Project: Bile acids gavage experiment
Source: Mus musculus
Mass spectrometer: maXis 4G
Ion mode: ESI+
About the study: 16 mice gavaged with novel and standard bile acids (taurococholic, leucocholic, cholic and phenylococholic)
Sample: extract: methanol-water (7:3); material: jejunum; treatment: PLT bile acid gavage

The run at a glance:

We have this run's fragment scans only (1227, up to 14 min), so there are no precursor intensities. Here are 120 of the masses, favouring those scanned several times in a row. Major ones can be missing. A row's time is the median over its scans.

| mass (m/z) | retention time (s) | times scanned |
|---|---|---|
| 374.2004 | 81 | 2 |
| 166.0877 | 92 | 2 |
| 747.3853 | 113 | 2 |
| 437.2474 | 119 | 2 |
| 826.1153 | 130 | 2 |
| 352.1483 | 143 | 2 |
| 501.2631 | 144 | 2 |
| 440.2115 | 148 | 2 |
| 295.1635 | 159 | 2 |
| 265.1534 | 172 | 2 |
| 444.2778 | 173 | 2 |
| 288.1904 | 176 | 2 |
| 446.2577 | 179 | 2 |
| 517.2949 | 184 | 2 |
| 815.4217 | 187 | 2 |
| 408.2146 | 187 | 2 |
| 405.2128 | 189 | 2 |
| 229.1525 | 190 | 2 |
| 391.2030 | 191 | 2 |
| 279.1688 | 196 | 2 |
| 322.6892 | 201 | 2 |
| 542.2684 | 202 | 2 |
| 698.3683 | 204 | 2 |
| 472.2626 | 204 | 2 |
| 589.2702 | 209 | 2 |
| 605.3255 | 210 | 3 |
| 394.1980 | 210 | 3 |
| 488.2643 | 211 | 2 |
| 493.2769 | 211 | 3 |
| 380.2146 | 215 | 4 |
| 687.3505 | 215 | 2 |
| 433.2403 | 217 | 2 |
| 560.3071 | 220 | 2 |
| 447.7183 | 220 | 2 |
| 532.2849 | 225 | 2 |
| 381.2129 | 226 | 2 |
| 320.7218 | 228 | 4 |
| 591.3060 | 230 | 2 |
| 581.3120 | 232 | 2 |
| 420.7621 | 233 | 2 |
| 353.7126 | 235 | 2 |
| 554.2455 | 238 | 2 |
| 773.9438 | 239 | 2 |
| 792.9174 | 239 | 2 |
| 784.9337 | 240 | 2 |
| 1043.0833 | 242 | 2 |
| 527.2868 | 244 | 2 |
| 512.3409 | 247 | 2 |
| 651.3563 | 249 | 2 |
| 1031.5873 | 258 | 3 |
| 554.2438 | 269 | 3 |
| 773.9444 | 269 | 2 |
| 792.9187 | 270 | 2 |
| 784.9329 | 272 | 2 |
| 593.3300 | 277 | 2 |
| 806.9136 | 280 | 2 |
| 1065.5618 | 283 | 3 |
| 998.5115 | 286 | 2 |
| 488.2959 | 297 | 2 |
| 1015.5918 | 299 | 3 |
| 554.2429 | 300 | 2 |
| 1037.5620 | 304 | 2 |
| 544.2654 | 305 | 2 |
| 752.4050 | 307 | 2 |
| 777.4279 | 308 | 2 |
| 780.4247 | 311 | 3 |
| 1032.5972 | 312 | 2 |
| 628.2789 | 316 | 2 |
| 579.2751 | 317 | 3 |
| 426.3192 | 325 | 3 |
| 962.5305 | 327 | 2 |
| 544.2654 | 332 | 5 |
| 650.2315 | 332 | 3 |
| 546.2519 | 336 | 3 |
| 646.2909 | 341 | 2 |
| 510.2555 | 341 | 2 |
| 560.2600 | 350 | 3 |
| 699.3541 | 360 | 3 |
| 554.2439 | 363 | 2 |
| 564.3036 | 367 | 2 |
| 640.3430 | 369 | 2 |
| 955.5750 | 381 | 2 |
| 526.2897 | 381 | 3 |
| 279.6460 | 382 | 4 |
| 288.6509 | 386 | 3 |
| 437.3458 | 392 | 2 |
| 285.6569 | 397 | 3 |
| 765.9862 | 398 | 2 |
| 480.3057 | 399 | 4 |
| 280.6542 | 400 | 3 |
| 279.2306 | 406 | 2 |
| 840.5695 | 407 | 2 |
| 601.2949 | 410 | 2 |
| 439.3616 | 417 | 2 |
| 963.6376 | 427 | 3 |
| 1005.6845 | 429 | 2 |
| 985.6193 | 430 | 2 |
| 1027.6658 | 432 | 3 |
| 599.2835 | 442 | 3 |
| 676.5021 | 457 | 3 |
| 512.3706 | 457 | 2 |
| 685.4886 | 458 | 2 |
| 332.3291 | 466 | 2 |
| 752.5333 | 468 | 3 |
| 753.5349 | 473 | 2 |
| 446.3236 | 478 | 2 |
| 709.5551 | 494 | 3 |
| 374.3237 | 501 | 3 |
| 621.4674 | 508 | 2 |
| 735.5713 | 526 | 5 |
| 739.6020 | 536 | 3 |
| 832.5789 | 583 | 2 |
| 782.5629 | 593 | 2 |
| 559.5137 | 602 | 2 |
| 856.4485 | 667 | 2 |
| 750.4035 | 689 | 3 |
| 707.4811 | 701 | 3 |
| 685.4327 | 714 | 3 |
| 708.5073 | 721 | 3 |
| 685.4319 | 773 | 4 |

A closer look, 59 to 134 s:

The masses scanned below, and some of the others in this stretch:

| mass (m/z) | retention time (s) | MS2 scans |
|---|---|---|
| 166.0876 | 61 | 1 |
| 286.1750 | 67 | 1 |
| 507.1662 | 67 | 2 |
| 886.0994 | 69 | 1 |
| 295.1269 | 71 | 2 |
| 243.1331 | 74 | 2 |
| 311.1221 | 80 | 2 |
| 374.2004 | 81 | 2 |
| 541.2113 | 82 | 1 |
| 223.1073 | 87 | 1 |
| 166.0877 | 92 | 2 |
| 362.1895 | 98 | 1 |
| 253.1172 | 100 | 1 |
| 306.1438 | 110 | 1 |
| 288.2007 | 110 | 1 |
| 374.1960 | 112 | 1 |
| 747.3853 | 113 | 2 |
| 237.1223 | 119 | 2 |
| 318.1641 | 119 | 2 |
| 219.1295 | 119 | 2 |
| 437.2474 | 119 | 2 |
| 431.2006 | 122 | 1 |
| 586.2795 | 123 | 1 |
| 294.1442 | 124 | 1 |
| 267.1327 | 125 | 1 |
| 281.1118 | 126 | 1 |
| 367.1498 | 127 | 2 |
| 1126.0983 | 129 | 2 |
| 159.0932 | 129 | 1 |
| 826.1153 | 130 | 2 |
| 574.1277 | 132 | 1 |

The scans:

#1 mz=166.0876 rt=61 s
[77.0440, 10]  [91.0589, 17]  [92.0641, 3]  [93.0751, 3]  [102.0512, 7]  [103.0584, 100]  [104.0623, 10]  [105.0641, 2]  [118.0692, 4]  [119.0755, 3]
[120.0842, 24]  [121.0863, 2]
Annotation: Ion formula probably C9H12NO2+. Much of the strong signal is not assigned to this ion.

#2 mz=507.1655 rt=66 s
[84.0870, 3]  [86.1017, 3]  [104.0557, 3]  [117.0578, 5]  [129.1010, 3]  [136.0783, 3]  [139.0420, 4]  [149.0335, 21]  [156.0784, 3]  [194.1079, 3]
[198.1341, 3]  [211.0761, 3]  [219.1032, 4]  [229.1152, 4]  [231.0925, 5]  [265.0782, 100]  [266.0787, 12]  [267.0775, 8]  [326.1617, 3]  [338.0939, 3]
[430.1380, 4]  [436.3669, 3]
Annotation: Composition C20H28N4NaO10+; not identified further. A better scan would help confirm this.
Annotated peaks:
- 149.0335 C5H6N2NaO2+
- 231.0925 C16H11N2+

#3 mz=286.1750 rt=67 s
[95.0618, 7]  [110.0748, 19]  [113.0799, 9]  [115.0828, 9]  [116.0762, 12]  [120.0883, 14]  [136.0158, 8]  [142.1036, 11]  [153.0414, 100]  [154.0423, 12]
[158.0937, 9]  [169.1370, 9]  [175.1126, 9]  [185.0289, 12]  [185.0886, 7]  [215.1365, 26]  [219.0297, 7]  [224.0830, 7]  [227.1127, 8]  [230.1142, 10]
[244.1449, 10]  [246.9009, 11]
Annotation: No formula scored well. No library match.

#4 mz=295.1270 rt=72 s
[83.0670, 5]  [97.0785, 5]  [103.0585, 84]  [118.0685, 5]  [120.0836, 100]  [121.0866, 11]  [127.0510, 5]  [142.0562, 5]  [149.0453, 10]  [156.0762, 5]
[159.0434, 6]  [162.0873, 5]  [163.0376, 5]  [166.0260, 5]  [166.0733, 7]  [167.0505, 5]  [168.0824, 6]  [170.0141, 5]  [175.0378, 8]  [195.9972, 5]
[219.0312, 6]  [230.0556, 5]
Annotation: Ion C14H19N2O5+, likely [M+H]+ of C14H18N2O5; structure open. Much of the strong signal is not assigned to this ion.

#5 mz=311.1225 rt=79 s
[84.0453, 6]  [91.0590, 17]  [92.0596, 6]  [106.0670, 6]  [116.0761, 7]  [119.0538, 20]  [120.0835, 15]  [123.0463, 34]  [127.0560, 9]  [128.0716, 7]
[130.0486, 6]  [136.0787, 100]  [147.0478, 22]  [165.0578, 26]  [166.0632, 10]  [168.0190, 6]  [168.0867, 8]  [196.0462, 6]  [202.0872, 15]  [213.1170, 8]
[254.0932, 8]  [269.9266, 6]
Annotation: Composition C14H19N2O6+; not identified further. Much of the strong signal is not assigned to this ion.

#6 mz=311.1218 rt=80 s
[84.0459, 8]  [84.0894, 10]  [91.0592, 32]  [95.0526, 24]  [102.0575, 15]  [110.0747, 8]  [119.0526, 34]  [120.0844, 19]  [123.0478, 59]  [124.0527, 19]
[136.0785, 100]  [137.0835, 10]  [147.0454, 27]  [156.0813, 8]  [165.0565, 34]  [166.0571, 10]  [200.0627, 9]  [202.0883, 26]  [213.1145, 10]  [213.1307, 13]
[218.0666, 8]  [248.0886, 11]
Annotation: Composition C14H19N2O6+; not identified further. A better scan would help confirm this. Much of the strong signal is not assigned to this ion.

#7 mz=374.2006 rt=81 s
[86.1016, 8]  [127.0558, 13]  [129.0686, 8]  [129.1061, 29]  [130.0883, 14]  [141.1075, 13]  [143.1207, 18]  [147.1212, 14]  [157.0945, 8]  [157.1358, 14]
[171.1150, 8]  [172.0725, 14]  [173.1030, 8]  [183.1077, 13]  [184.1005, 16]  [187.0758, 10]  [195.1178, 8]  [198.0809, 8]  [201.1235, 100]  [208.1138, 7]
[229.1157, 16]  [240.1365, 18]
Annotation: Ion formula probably C15H28N5O6+.
Annotated peaks:
- 172.0725 C6H10N3O3+
- 173.1030 C6H13N4O2+
- 184.1005 C12H12N2+•
- 187.0758 C12H11O2+
- 201.1235 C9H17N2O3+ loss of C6H11N3O3
- 229.1157 C5H17N4O6+ loss of C10H11N

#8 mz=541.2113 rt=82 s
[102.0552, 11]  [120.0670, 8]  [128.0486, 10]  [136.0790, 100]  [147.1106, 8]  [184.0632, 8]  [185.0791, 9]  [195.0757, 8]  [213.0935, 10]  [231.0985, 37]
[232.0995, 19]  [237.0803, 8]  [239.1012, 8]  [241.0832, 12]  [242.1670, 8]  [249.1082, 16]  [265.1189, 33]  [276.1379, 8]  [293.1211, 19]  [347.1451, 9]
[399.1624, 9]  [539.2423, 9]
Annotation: Small ions: 102.0552 C4H8NO2+. No formula scored well. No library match.

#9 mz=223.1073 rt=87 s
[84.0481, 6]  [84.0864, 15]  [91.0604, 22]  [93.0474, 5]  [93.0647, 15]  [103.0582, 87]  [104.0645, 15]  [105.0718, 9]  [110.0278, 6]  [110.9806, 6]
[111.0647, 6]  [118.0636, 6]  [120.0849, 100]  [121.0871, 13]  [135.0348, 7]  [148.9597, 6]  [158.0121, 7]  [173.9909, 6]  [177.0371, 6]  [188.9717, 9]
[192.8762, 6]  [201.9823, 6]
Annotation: Ion formula probably C11H15N2O3+. Much of the strong signal is not assigned to this ion.

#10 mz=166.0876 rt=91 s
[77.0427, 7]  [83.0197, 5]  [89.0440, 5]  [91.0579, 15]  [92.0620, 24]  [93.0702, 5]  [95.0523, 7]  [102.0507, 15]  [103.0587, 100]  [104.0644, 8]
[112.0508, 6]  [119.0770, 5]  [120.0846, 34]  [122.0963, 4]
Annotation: Ion formula probably C9H12NO2+. Much of the strong signal is not assigned to this ion.

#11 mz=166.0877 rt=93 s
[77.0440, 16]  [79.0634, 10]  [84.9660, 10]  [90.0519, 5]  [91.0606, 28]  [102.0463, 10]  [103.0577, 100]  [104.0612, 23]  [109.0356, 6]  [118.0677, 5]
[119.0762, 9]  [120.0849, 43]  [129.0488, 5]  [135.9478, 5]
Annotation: Ion formula probably C9H12NO2+. Much of the strong signal is not assigned to this ion.

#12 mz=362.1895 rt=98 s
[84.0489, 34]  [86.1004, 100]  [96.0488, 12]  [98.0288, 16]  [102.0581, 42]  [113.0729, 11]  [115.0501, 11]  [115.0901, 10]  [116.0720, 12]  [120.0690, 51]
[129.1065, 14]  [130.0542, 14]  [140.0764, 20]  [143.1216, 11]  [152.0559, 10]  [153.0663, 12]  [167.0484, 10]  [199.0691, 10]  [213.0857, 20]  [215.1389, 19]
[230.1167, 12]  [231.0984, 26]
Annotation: Ion C15H28N3O7+, likely [M+H]+ of C15H27N3O7; structure open. Much of the strong signal is not assigned to this ion.

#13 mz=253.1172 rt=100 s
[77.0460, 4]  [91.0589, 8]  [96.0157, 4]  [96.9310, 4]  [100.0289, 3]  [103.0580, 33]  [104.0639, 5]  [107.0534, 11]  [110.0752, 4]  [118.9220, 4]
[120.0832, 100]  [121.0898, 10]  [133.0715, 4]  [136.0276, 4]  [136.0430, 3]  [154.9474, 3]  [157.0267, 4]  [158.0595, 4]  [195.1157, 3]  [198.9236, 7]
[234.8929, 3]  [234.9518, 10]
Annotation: Ion C12H17N2O4+, likely [M+H]+ of C12H16N2O4; structure open. Much of the strong signal is not assigned to this ion.

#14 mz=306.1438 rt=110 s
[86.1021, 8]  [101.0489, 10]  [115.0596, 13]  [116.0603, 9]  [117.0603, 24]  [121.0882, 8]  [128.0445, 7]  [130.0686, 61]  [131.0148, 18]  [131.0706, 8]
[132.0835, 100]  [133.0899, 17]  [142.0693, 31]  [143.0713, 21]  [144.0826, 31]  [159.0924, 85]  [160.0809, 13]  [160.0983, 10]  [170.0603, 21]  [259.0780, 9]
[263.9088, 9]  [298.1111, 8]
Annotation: Ion formula probably C15H20N3O4+. Much of the strong signal is not assigned to this ion.

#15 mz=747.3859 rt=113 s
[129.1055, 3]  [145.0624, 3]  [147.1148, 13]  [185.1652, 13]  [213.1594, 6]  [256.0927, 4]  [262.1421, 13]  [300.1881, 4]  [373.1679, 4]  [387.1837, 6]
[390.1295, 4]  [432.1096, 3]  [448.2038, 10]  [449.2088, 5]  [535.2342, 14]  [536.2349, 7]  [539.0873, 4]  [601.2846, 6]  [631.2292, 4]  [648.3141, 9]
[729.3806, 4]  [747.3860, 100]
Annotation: Neutral losses: H2O to 729.3806. No formula scored well. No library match.

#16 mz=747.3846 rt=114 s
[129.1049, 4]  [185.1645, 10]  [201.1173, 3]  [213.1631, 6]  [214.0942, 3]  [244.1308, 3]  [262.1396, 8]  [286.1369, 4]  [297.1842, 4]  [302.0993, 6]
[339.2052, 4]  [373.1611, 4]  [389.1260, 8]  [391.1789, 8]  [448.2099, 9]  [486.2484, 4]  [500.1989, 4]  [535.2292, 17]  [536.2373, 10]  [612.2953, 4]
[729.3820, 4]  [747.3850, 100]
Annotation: Neutral losses: H2O to 729.3820. No formula scored well. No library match.

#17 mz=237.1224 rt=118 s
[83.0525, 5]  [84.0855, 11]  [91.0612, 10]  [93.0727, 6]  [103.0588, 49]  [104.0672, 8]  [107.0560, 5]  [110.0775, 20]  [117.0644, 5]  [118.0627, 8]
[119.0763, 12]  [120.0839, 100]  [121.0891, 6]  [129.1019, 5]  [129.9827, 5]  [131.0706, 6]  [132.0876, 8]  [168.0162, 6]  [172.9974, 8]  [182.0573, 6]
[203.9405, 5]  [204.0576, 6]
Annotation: Ion C12H17N2O3+, likely [M+H]+ of C12H16N2O3; structure open. Much of the strong signal is not assigned to this ion.

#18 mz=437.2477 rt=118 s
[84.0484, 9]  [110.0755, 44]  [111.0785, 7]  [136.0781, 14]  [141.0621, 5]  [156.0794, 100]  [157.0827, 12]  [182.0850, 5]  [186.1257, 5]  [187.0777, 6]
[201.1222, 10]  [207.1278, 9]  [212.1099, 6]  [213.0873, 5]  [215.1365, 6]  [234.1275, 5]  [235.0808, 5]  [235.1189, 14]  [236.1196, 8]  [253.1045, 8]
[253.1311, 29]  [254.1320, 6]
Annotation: Ion C20H33N6O5+, likely [M+H]+ of C20H32N6O5; structure open. Class: Polypeptides.
Annotated peaks:
- 213.0873 C9H13N2O4+
- 234.1275 C17H16N+
- 235.1189 C11H15N4O2+
- 236.1196 C15H14N3+
- 253.1045 C9H13N6O3+ loss of C11H20O2
- 253.1311 C11H17N4O3+ loss of C9H16N2O2
Chance of each structure for C20H32N6O5 [M+H]+:
- CCC(C)C(NC(=O)C(C)N)C(=O)N1CCCC1C(=O)NC(Cc1cnc[nH]1)C(=O)O (in silico) (0.11)
- CC(C)CC(NC(=O)C(C)N)C(=O)N1CCCC1C(=O)NC(Cc1cnc[nH]1)C(=O)O (in silico) (0.07)
- other (0.82)

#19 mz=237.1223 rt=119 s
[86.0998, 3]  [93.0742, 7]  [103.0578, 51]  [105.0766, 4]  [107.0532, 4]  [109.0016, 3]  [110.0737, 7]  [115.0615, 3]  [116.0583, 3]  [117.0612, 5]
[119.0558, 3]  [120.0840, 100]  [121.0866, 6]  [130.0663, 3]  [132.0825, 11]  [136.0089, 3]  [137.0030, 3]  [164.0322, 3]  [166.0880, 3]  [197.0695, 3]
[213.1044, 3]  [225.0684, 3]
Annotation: Ion C12H17N2O3+, likely [M+H]+ of C12H16N2O3; structure open. Much of the strong signal is not assigned to this ion.

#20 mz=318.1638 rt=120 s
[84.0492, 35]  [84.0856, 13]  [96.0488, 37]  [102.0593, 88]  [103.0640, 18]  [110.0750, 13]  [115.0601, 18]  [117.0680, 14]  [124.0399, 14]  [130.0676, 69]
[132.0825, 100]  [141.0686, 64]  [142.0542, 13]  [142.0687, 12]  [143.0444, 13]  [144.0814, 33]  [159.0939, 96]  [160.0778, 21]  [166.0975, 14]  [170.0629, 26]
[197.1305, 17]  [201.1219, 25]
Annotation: Small ions: 166.0975 C8H12N3O+, 144.0814 C10H10N+. No formula scored well. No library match.

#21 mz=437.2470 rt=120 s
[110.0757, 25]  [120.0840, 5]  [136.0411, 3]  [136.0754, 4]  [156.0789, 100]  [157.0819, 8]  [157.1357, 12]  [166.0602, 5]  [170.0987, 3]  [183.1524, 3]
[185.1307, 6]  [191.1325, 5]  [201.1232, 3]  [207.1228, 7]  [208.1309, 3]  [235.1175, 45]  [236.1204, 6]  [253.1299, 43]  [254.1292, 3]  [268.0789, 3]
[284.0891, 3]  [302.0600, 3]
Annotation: Ion C20H33N6O5+, likely [M+H]+ of C20H32N6O5; structure open. Class: Polypeptides.
Annotated peaks:
- 136.0754 C8H10NO+
- 207.1228 C9H19O5+
- 253.1299 C11H17N4O3+ loss of C9H16N2O2
Chance of each structure for C20H32N6O5 [M+H]+:
- CCC(C)C(NC(=O)C(C)N)C(=O)N1CCCC1C(=O)NC(Cc1cnc[nH]1)C(=O)O (in silico) (0.11)
- CC(C)CC(NC(=O)C(C)N)C(=O)N1CCCC1C(=O)NC(Cc1cnc[nH]1)C(=O)O (in silico) (0.07)
- other (0.82)

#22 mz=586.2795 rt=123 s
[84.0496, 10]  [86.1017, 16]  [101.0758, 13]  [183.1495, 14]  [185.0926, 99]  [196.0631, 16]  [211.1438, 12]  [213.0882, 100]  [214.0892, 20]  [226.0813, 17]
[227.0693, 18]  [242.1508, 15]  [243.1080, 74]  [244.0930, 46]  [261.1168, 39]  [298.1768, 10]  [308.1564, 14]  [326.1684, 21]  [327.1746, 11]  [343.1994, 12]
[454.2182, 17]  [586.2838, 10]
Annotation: Ion C24H40N7O10+, likely [M+H]+ of C24H39N7O10; structure open. Class: Polypeptides. A better scan would help confirm this.
Annotated peaks:
- 183.1495 C10H19N2O+
- 185.0926 C8H13N2O3+
- 196.0631 C10H6N5+
- 211.1438 C11H19N2O2+
- 242.1508 C11H20N3O3+
- 244.0930 C9H14N3O5+
- 308.1564 C10H22N5O6+
- 326.1684 C10H24N5O7+
- 343.1994 C15H27N4O5+
- 586.2838 C24H40N7O10+ (precursor)
Chance of each structure for C24H39N7O10 [M+H]+:
- CC(C)CC(NC(=O)C1CCCN1C(=O)C(N)CC(=O)O)C(=O)NC(CCC(N)=O)C(=O)NC(CC(N)=O)C(=O)O (in silico) (0.10)
- other (0.90)

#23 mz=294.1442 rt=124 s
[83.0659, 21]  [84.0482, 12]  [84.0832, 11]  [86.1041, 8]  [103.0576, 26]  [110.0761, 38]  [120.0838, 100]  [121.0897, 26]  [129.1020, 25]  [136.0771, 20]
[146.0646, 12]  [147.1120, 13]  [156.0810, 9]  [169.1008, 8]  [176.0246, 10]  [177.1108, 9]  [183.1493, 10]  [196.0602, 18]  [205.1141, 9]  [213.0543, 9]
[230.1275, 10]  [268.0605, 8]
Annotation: Small ions: 156.0810 C11H10N+, 136.0771 C8H10NO+. Possible markers: 136.0771 (tyrosine immonium). No formula scored well. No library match.

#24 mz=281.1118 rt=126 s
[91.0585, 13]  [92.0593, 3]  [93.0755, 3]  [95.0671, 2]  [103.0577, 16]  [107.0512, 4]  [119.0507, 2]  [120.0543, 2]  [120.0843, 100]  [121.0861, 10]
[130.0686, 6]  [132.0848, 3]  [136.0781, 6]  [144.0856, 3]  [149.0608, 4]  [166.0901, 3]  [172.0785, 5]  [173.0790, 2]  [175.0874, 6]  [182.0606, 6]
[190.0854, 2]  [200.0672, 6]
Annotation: Composition C13H17N2O5+; not identified further. A better scan would help confirm this. Much of the strong signal is not assigned to this ion.

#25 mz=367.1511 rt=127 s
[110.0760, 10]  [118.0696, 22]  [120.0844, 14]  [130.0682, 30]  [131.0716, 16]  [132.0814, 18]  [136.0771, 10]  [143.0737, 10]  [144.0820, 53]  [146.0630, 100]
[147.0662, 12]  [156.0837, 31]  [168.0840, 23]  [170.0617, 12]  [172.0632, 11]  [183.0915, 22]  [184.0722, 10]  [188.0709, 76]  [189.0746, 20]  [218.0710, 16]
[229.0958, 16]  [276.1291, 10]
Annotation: Small ions: 144.0820 C10H10N+, 136.0771 C8H10NO+, 132.0814 C9H10N+, 131.0716 C6H11O3+. Tentative formulas, best first: C14H27N2O7S+, score 0.10. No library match.

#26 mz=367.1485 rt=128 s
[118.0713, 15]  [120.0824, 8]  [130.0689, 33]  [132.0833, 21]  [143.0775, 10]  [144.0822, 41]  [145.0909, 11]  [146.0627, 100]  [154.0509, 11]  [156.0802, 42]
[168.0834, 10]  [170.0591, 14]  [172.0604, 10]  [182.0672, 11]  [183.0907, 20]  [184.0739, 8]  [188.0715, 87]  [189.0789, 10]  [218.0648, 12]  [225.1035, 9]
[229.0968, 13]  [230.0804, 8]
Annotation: Ion formula probably C17H23N2O7+. A better scan would help confirm this.

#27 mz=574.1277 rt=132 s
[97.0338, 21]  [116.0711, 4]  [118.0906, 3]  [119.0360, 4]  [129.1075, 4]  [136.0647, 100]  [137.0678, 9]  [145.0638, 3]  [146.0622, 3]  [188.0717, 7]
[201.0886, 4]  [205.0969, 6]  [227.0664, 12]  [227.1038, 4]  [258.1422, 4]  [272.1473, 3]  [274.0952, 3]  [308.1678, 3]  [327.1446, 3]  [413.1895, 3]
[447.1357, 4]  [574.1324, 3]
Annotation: Ion formula probably C19H25N7O12P+.
Annotated peaks:
- 188.0717 C11H10NO2+
- 574.1324 C19H25N7O12P+ (precursor)
Chance of each structure for C19H24N7O12P [M+H]+:
- Nc1ncnc2c1ncn2C1OC(CO)C(OP(=O)(O)OCC2OC(n3ccc(=O)[nH]c3=O)C(O)C2O)C1O (0.40)
- Uridylyladenosine, Nc1ncnc2c1ncn2C1OC(COP(=O)(O)OC2C(CO)OC(n3ccc(=O)[nH]c3=O)C2O)C(O)C1O (0.04)
- other (0.56)

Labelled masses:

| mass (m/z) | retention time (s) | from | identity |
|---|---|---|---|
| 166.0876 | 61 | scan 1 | tentatively C9H12NO2+ (the spectrum may be mixed) |
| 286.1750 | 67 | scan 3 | unlabelled |
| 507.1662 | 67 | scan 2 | probably C20H28N4NaO10+ |
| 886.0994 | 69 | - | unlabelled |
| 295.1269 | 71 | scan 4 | probably C14H18N2O5 [M+H]+ (the spectrum may be mixed) |
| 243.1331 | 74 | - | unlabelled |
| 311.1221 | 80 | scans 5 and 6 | probably C14H19N2O6+ (the spectrum may be mixed) |
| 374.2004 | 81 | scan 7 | tentatively C15H28N5O6+ |
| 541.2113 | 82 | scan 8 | unlabelled |
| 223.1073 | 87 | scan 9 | tentatively C11H15N2O3+ (the spectrum may be mixed) |
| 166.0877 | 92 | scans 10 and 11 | tentatively C9H12NO2+ (the spectrum may be mixed) |
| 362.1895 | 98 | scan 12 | probably C15H27N3O7 [M+H]+ (the spectrum may be mixed) |
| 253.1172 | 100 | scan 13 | probably C12H16N2O4 [M+H]+ (the spectrum may be mixed) |
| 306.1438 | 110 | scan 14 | tentatively C15H20N3O4+ (the spectrum may be mixed) |
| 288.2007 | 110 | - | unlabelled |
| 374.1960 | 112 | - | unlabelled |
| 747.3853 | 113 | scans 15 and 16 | unlabelled |
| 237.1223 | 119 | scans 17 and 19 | probably C12H16N2O3 [M+H]+ (the spectrum may be mixed) |
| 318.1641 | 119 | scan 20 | unlabelled |
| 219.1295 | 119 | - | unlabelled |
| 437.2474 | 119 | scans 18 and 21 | probably C20H32N6O5 [M+H]+ |
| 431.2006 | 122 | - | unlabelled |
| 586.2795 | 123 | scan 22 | probably C24H39N7O10 [M+H]+ |
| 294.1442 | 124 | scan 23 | unlabelled |
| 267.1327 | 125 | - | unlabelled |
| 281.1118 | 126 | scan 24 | probably C13H17N2O5+ (the spectrum may be mixed) |
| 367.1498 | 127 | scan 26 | tentatively C17H23N2O7+ |
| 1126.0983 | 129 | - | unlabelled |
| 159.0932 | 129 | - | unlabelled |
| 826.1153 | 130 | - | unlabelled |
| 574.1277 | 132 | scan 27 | tentatively C19H25N7O12P+ |